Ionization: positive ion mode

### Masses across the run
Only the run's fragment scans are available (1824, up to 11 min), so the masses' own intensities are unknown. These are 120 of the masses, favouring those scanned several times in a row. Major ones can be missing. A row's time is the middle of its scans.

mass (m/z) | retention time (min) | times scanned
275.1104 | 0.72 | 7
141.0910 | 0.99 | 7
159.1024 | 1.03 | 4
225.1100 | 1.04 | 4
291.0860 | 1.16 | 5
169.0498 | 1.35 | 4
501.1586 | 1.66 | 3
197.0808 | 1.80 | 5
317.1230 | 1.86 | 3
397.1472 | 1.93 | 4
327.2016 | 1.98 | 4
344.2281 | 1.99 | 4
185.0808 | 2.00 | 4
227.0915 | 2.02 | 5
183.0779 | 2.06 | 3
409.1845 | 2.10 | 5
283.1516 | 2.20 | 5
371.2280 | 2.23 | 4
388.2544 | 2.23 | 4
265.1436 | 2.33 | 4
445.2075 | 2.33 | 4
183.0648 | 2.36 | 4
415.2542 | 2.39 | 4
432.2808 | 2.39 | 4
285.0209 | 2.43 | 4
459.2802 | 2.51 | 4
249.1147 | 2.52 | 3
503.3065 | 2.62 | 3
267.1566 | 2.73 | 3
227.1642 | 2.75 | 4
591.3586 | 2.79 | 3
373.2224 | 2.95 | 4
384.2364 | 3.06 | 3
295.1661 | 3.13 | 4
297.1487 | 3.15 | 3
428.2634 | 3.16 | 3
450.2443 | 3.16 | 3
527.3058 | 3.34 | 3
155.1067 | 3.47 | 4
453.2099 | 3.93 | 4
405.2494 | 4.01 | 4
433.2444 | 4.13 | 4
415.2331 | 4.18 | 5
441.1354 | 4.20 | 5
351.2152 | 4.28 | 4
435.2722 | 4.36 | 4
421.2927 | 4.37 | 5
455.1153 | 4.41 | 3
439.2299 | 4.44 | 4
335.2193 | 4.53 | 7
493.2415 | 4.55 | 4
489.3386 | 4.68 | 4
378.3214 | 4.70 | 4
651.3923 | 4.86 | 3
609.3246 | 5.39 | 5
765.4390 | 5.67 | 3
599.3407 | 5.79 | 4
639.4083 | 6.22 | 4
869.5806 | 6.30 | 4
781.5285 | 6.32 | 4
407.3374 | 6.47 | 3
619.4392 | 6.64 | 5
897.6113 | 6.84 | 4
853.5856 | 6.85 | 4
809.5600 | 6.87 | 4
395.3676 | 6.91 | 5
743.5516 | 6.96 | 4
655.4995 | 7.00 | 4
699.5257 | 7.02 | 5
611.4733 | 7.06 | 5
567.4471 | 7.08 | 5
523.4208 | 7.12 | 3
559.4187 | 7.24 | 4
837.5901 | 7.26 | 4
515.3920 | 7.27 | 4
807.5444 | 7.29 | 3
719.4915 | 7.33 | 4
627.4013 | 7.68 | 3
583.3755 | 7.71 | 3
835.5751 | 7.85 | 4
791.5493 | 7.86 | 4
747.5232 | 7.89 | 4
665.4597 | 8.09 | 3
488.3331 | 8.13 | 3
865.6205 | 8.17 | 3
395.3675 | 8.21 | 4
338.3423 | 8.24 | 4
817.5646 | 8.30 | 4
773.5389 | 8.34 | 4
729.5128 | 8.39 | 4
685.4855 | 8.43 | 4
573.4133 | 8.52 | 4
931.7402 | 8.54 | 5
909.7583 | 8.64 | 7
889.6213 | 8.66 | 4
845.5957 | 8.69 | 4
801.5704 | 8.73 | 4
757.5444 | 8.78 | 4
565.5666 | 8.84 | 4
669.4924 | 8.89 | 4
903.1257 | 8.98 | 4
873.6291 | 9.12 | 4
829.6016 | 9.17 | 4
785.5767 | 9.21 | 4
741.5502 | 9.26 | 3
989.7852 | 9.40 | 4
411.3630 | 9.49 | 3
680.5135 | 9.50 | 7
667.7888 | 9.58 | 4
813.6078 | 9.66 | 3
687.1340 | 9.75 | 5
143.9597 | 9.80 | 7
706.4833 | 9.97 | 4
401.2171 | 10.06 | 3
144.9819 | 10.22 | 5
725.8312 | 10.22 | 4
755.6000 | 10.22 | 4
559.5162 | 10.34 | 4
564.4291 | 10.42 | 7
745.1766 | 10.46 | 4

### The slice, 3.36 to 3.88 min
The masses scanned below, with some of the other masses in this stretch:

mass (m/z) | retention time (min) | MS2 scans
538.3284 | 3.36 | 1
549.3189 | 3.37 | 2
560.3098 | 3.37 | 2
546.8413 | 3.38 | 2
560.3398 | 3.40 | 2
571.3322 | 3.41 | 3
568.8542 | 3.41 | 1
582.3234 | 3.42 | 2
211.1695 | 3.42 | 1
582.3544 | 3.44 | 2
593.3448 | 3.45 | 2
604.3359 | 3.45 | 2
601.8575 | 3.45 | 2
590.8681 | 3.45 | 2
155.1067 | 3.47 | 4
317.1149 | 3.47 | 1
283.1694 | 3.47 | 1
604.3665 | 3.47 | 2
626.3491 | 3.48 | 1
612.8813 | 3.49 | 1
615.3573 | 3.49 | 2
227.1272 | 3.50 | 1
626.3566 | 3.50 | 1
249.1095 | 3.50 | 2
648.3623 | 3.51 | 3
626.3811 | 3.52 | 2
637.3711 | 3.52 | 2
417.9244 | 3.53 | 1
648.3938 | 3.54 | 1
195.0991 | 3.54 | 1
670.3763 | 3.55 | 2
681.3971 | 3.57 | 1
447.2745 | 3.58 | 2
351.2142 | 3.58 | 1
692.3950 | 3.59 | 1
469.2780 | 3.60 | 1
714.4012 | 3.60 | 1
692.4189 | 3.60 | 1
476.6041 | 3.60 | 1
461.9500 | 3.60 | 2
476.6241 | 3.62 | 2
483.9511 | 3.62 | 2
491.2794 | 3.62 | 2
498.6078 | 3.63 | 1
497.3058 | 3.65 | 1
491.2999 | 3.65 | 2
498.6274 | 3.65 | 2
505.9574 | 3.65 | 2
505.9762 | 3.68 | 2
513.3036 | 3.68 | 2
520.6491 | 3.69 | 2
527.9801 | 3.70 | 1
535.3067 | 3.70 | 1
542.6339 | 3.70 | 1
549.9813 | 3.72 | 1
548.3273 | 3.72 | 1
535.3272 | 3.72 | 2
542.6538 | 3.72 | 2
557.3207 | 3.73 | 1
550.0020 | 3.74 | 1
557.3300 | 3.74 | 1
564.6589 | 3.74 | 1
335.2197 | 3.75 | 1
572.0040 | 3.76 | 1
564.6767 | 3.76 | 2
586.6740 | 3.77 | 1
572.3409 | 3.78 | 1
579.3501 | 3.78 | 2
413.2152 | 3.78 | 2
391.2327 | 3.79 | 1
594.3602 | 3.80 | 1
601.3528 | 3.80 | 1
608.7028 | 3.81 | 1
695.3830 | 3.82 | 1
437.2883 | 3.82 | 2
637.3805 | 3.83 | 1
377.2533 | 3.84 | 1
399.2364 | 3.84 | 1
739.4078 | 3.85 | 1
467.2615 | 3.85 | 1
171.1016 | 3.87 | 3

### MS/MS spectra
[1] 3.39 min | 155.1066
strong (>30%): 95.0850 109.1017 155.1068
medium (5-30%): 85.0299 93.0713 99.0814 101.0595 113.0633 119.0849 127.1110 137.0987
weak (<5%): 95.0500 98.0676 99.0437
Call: Losses from the precursor: CO to 127.1110, 2 H2O to 119.0849, CH2O2 to 109.1017, C2H4O2 to 95.0850. Ion C9H15O2+, likely [M+H]+ of C9H14O2; structure open. Likely class: Lactones. A better scan would help confirm this.
Candidates for C9H14O2 [M+H]+, with the chance of each:
- Octahydrocoumarin, trans-(-)-, O=C1CCC2CCCCC2O1, p=30%
- 5-pent-1-enyloxolan-2-one, CCCC=CC1CCC(=O)O1, p=16%
- 5-(3-methylbut-1-enyl)oxolan-2-one, CC(C)C=CC1CCC(=O)O1, p=4%
- 5-(2,2-dimethylcyclopropyl)oxolan-2-one, CC1(C)CC1C1CCC(=O)O1, p=3%
- not listed, p=47%

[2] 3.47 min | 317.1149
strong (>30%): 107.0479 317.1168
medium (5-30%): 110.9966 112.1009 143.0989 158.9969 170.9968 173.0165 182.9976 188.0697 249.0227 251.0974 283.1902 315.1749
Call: Ion formula C19H18NaO3+; adduct and structure open. This ion alone may not settle the call. Much of the strong signal is not assigned to this ion.

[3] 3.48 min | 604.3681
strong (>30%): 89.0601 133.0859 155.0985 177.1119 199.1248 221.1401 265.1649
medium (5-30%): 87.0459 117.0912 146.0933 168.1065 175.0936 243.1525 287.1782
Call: Ion formula C30H54NO11+; adduct and structure open. A better scan would help confirm this.

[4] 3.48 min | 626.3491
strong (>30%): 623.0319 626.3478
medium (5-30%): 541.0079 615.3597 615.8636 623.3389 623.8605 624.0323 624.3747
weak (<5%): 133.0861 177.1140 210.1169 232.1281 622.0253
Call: Ion formula probably C30H53NNaO11+. This ion alone may not settle the call. Much of the strong signal is not assigned to this ion.

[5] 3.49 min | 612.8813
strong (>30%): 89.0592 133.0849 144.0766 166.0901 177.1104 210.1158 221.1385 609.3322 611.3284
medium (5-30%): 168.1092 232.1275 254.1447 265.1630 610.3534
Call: Small ions: 144.0766 C5H10N3O2+, 89.0592 C4H9O2+. Possible markers: 89.0592 (polyethylene glycol unit).

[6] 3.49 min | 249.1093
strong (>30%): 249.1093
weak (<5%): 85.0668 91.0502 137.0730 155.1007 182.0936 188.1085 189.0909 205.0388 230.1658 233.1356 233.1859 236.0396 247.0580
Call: Ion formula probably C12H18NaO4+. A better scan would help confirm this.

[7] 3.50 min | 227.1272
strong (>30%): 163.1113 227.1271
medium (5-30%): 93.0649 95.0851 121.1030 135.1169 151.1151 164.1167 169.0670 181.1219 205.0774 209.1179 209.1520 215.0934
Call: Losses from the precursor: H2O to 209.1179, CH2O2 to 181.1219, CH2O2 + H2O to 163.1113, C5H8O4 to 95.0851. Ion formula C12H19O4+; adduct and structure open.

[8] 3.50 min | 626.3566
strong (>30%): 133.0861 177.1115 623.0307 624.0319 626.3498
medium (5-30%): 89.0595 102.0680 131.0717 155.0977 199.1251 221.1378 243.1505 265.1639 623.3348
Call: Small ions: 133.0861 C6H13O3+, 89.0595 C4H9O2+. Possible markers: 133.0861 (polyethylene glycol unit), 89.0595 (polyethylene glycol unit).

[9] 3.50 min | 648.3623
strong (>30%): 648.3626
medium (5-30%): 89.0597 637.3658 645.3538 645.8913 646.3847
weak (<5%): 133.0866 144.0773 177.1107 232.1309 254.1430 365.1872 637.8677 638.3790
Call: Small ions: 133.0866 C6H13O3+, 89.0597 C4H9O2+. Possible markers: 133.0866 (polyethylene glycol unit), 89.0597 (polyethylene glycol unit).

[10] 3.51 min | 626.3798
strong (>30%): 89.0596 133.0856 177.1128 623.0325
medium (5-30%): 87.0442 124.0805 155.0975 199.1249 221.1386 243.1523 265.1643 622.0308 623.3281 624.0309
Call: Small ions: 89.0596 C4H9O2+, 87.0442 C4H7O2+. Possible markers: 89.0596 (polyethylene glycol unit).

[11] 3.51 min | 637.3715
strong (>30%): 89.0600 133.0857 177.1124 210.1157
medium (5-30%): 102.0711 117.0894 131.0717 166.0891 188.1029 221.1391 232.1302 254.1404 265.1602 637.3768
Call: Small ions: 89.0600 C4H9O2+. Possible markers: 89.0600 (polyethylene glycol unit).

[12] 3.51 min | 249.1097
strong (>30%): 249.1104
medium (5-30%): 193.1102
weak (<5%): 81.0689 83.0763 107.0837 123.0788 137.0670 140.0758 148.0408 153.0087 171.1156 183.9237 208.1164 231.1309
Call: Ion formula probably C12H18NaO4+. A better scan would help confirm this.

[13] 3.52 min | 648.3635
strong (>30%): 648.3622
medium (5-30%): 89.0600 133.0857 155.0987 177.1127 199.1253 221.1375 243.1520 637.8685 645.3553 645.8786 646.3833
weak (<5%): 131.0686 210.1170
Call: Small ions: 89.0600 C4H9O2+. Possible markers: 89.0600 (polyethylene glycol unit).

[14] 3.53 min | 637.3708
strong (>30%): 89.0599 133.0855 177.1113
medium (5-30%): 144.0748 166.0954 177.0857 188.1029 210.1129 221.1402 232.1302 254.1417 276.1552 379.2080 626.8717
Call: Small ions: 89.0599 C4H9O2+. Possible markers: 89.0599 (polyethylene glycol unit).

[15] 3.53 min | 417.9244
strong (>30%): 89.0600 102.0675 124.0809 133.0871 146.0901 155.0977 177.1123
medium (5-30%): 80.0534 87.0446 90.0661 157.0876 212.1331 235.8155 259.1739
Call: Small ions: 89.0600 C4H9O2+, 87.0446 C4H7O2+. Possible markers: 89.0600 (polyethylene glycol unit).

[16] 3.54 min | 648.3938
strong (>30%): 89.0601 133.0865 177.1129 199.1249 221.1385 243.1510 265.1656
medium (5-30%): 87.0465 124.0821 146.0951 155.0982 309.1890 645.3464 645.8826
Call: Ion formula probably C32H58NO12+. A better scan would help confirm this.

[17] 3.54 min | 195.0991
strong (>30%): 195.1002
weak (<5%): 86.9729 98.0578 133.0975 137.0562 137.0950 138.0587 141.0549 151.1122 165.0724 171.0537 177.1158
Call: Ion formula probably C9H16NaO3+. A better scan would help confirm this.

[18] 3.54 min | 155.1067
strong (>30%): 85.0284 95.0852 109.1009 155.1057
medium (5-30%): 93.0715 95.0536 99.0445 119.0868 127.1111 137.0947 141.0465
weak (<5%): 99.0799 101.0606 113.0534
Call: Losses from the precursor: CO to 127.1111, 2 H2O to 119.0868, CH2O2 to 109.1009, C2H4O2 to 95.0852. Ion C9H15O2+, likely [M+H]+ of C9H14O2; structure open. Likely class: Lactones. A better scan would help confirm this.
Candidates for C9H14O2 [M+H]+, with the chance of each:
- Octahydrocoumarin, trans-(-)-, O=C1CCC2CCCCC2O1, p=30%
- 5-pent-1-enyloxolan-2-one, CCCC=CC1CCC(=O)O1, p=16%
- 5-(3-methylbut-1-enyl)oxolan-2-one, CC(C)C=CC1CCC(=O)O1, p=4%
- 5-(2,2-dimethylcyclopropyl)oxolan-2-one, CC1(C)CC1C1CCC(=O)O1, p=3%
- not listed, p=47%

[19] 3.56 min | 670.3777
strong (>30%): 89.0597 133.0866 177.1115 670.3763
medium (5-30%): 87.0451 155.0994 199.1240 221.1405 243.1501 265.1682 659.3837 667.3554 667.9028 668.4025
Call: Ion formula probably C32H57NNaO12+. This ion alone may not settle the call.

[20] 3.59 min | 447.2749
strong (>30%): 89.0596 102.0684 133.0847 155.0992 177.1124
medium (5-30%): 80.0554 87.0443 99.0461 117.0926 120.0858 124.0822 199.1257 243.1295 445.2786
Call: Ion formula probably C26H39O6+. A better scan would help confirm this.

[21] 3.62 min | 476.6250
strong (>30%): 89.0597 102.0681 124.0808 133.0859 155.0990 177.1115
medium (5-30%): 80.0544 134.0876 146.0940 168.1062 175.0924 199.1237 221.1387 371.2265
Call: Small ions: 133.0859 C6H13O3+, 89.0597 C4H9O2+. Possible markers: 133.0859 (polyethylene glycol unit), 89.0597 (polyethylene glycol unit).

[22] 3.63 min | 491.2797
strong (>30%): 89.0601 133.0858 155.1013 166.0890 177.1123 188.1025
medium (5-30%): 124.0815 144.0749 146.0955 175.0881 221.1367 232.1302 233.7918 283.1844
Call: Small ions: 89.0601 C4H9O2+. Possible markers: 89.0601 (polyethylene glycol unit).

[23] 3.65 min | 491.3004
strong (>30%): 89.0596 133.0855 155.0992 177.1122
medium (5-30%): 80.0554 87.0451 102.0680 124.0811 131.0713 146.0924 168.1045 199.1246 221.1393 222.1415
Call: Ion formula probably C28H43O7+. A better scan would help confirm this.

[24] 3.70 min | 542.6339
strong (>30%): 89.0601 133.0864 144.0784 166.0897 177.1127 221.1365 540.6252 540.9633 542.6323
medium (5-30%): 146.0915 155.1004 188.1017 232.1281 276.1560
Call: Small ions: 133.0864 C6H13O3+, 89.0601 C4H9O2+. Possible markers: 133.0864 (polyethylene glycol unit), 89.0601 (polyethylene glycol unit).

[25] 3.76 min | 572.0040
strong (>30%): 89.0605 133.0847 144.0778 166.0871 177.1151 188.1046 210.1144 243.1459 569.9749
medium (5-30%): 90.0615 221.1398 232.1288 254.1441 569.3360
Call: Small ions: 166.0871 C9H12NO2+.

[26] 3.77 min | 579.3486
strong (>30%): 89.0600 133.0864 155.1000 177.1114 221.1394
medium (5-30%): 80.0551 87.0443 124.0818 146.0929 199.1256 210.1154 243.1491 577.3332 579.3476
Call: Small ions: 133.0864 C6H13O3+, 89.0600 C4H9O2+, 87.0443 C4H7O2+. Possible markers: 133.0864 (polyethylene glycol unit), 89.0600 (polyethylene glycol unit).

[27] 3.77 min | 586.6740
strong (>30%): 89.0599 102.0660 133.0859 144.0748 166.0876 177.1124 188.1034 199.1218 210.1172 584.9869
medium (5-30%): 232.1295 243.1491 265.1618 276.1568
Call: Small ions: 133.0859 C6H13O3+, 102.0660 C3H8N3O+, 89.0599 C4H9O2+. Possible markers: 133.0859 (polyethylene glycol unit), 89.0599 (polyethylene glycol unit).

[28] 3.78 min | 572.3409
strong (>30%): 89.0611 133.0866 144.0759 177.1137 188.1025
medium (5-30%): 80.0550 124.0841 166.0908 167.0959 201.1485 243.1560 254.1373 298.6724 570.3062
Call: Ion formula probably C24H50N3O12+. A better scan would help confirm this.

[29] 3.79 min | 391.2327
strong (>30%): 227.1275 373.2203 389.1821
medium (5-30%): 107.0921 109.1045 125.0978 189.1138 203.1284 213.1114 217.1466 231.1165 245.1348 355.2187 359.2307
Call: Ion formula probably C19H35O8+.

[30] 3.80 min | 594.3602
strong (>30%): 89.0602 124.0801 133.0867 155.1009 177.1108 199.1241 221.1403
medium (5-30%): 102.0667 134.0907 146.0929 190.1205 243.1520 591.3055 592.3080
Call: Small ions: 133.0867 C6H13O3+, 89.0602 C4H9O2+. Possible markers: 133.0867 (polyethylene glycol unit), 89.0602 (polyethylene glycol unit).

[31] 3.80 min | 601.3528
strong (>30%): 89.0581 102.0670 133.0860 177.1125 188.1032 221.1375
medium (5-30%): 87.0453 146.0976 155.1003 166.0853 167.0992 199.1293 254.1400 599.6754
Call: Small ions: 133.0860 C6H13O3+. Possible markers: 133.0860 (polyethylene glycol unit).

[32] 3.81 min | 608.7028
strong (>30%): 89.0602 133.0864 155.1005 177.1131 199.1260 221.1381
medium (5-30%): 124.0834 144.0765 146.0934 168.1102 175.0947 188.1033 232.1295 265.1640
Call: Small ions: 144.0765 C5H10N3O2+, 133.0864 C6H13O3+, 89.0602 C4H9O2+. Possible markers: 133.0864 (polyethylene glycol unit), 89.0602 (polyethylene glycol unit).

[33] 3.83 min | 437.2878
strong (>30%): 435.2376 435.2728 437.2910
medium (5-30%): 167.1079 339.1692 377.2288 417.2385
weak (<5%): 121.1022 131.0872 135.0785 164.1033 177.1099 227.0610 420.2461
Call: Ion formula probably C25H41O6+. A better scan would help confirm this.

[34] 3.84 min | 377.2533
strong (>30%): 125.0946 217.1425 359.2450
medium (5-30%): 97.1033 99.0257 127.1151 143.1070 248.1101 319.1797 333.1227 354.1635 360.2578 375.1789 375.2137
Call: Ion C19H37O7+, likely [M+H]+ of C19H36O7; structure open.

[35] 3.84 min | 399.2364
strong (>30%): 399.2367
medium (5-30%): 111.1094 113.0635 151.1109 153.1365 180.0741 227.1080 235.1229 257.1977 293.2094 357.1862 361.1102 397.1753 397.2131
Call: Elutes with scan 34, and together they fit one molecule, C19H36O7, as [M+H]+ there and [M+Na]+ here. Going by this scan only: Ion formula probably C21H35O7+. A better scan would help confirm this.

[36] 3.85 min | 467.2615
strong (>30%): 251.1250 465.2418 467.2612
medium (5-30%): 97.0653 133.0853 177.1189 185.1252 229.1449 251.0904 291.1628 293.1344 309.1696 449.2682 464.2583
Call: Ion formula probably C23H40NaO8+. This spectrum alone may not be enough to confirm it.

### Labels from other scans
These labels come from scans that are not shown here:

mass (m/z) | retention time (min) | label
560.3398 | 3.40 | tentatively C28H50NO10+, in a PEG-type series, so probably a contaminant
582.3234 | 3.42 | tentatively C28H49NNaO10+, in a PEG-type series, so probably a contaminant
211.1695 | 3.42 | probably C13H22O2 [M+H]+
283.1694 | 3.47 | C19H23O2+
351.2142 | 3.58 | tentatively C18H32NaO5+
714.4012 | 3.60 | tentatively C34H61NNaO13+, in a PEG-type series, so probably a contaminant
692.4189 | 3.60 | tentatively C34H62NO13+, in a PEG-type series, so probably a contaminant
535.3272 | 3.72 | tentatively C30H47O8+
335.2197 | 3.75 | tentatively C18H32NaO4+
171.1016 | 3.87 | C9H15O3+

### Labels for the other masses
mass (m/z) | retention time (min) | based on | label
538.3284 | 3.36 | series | likely an ethoxylated polymer, in a series 44.026 Da apart in neutral mass
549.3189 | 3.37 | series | likely an ethoxylated polymer, in a series 44.026 Da apart in neutral mass
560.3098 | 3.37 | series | likely an ethoxylated polymer, in a series 44.026 Da apart in neutral mass
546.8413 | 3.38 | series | likely an ethoxylated polymer, in a series 44.026 Da apart in neutral mass
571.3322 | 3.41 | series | likely an ethoxylated polymer, in a series 44.026 Da apart in neutral mass
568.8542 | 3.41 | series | likely an ethoxylated polymer, in a series 44.026 Da apart in neutral mass
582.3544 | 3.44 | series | likely an ethoxylated polymer, in a series 44.026 Da apart in neutral mass
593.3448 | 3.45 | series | likely an ethoxylated polymer, in a series 44.026 Da apart in neutral mass
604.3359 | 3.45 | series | likely an ethoxylated polymer, in a series 44.026 Da apart in neutral mass
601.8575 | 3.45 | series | likely an ethoxylated polymer, in a series 44.026 Da apart in neutral mass
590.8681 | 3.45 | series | likely an ethoxylated polymer, in a series 44.026 Da apart in neutral mass
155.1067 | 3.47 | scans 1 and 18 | probably C9H14O2 [M+H]+
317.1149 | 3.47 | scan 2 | probably C19H18NaO3+ (the spectrum may be mixed)
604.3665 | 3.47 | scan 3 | probably C30H54NO11+, in a PEG-type series, so probably a contaminant
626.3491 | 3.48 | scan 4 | tentatively C30H53NNaO11+ (the spectrum may be mixed), in a PEG-type series, so probably a contaminant
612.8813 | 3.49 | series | likely an ethoxylated polymer, in a series 44.026 Da apart in neutral mass
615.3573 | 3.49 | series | likely an ethoxylated polymer, in a series 44.026 Da apart in neutral mass
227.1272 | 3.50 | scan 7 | probably C12H19O4+
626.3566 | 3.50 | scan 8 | unknown
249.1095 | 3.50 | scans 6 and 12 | tentatively C12H18NaO4+
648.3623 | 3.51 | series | likely an ethoxylated polymer, in a series 44.026 Da apart in neutral mass
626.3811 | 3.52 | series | likely an ethoxylated polymer, in a series 44.026 Da apart in neutral mass
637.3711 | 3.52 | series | likely an ethoxylated polymer, in a series 44.026 Da apart in neutral mass
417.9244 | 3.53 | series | likely an ethoxylated polymer, in a series 44.026 Da apart in neutral mass
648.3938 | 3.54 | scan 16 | tentatively C32H58NO12+, in a PEG-type series, so probably a contaminant
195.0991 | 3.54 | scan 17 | tentatively C9H16NaO3+
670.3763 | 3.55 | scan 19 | tentatively C32H57NNaO12+, in a PEG-type series, so probably a contaminant
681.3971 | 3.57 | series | likely an ethoxylated polymer, in a series 44.026 Da apart in neutral mass
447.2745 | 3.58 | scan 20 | tentatively C26H39O6+, in a PEG-type series, so probably a contaminant
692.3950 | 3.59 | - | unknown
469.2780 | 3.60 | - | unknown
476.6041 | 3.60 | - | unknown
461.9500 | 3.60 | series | likely an ethoxylated polymer, in a series 44.026 Da apart in neutral mass
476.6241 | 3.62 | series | likely an ethoxylated polymer, in a series 44.026 Da apart in neutral mass
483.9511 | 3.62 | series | likely an ethoxylated polymer, in a series 44.026 Da apart in neutral mass
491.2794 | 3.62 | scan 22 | unknown
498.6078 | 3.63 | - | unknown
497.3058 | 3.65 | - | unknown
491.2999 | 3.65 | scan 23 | tentatively C28H43O7+, in a PEG-type series, so probably a contaminant
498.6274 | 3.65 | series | likely an ethoxylated polymer, in a series 44.026 Da apart in neutral mass
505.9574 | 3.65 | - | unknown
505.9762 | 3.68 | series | likely an ethoxylated polymer, in a series 44.026 Da apart in neutral mass
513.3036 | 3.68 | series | likely an ethoxylated polymer, in a series 44.026 Da apart in neutral mass
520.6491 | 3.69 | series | likely an ethoxylated polymer, in a series 44.026 Da apart in neutral mass
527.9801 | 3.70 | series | likely an ethoxylated polymer, in a series 44.026 Da apart in neutral mass
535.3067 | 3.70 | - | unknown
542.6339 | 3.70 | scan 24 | unknown
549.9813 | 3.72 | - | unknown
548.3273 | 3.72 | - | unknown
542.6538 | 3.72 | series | likely an ethoxylated polymer, in a series 44.026 Da apart in neutral mass
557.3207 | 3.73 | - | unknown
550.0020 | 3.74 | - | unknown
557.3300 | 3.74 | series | likely an ethoxylated polymer, in a series 44.026 Da apart in neutral mass
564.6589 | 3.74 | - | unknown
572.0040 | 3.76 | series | likely an ethoxylated polymer, in a series 44.026 Da apart in neutral mass
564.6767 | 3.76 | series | likely an ethoxylated polymer, in a series 44.026 Da apart in neutral mass
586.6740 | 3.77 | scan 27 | unknown
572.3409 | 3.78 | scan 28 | tentatively C24H50N3O12+
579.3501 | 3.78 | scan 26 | unknown
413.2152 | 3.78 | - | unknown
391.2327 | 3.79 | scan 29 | tentatively C19H35O8+
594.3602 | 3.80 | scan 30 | unknown
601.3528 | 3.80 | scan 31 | unknown
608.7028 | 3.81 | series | likely an ethoxylated polymer, in a series 44.026 Da apart in neutral mass
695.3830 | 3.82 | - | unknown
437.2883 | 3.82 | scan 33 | tentatively C25H41O6+
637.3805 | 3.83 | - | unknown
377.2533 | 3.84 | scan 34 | probably C19H36O7 [M+H]+
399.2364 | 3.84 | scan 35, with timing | tentatively C21H35O7+, though it may just be [M+Na]+ of the molecule that gives 377.2533 (C19H36O7)
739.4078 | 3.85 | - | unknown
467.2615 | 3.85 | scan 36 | tentatively C23H40NaO8+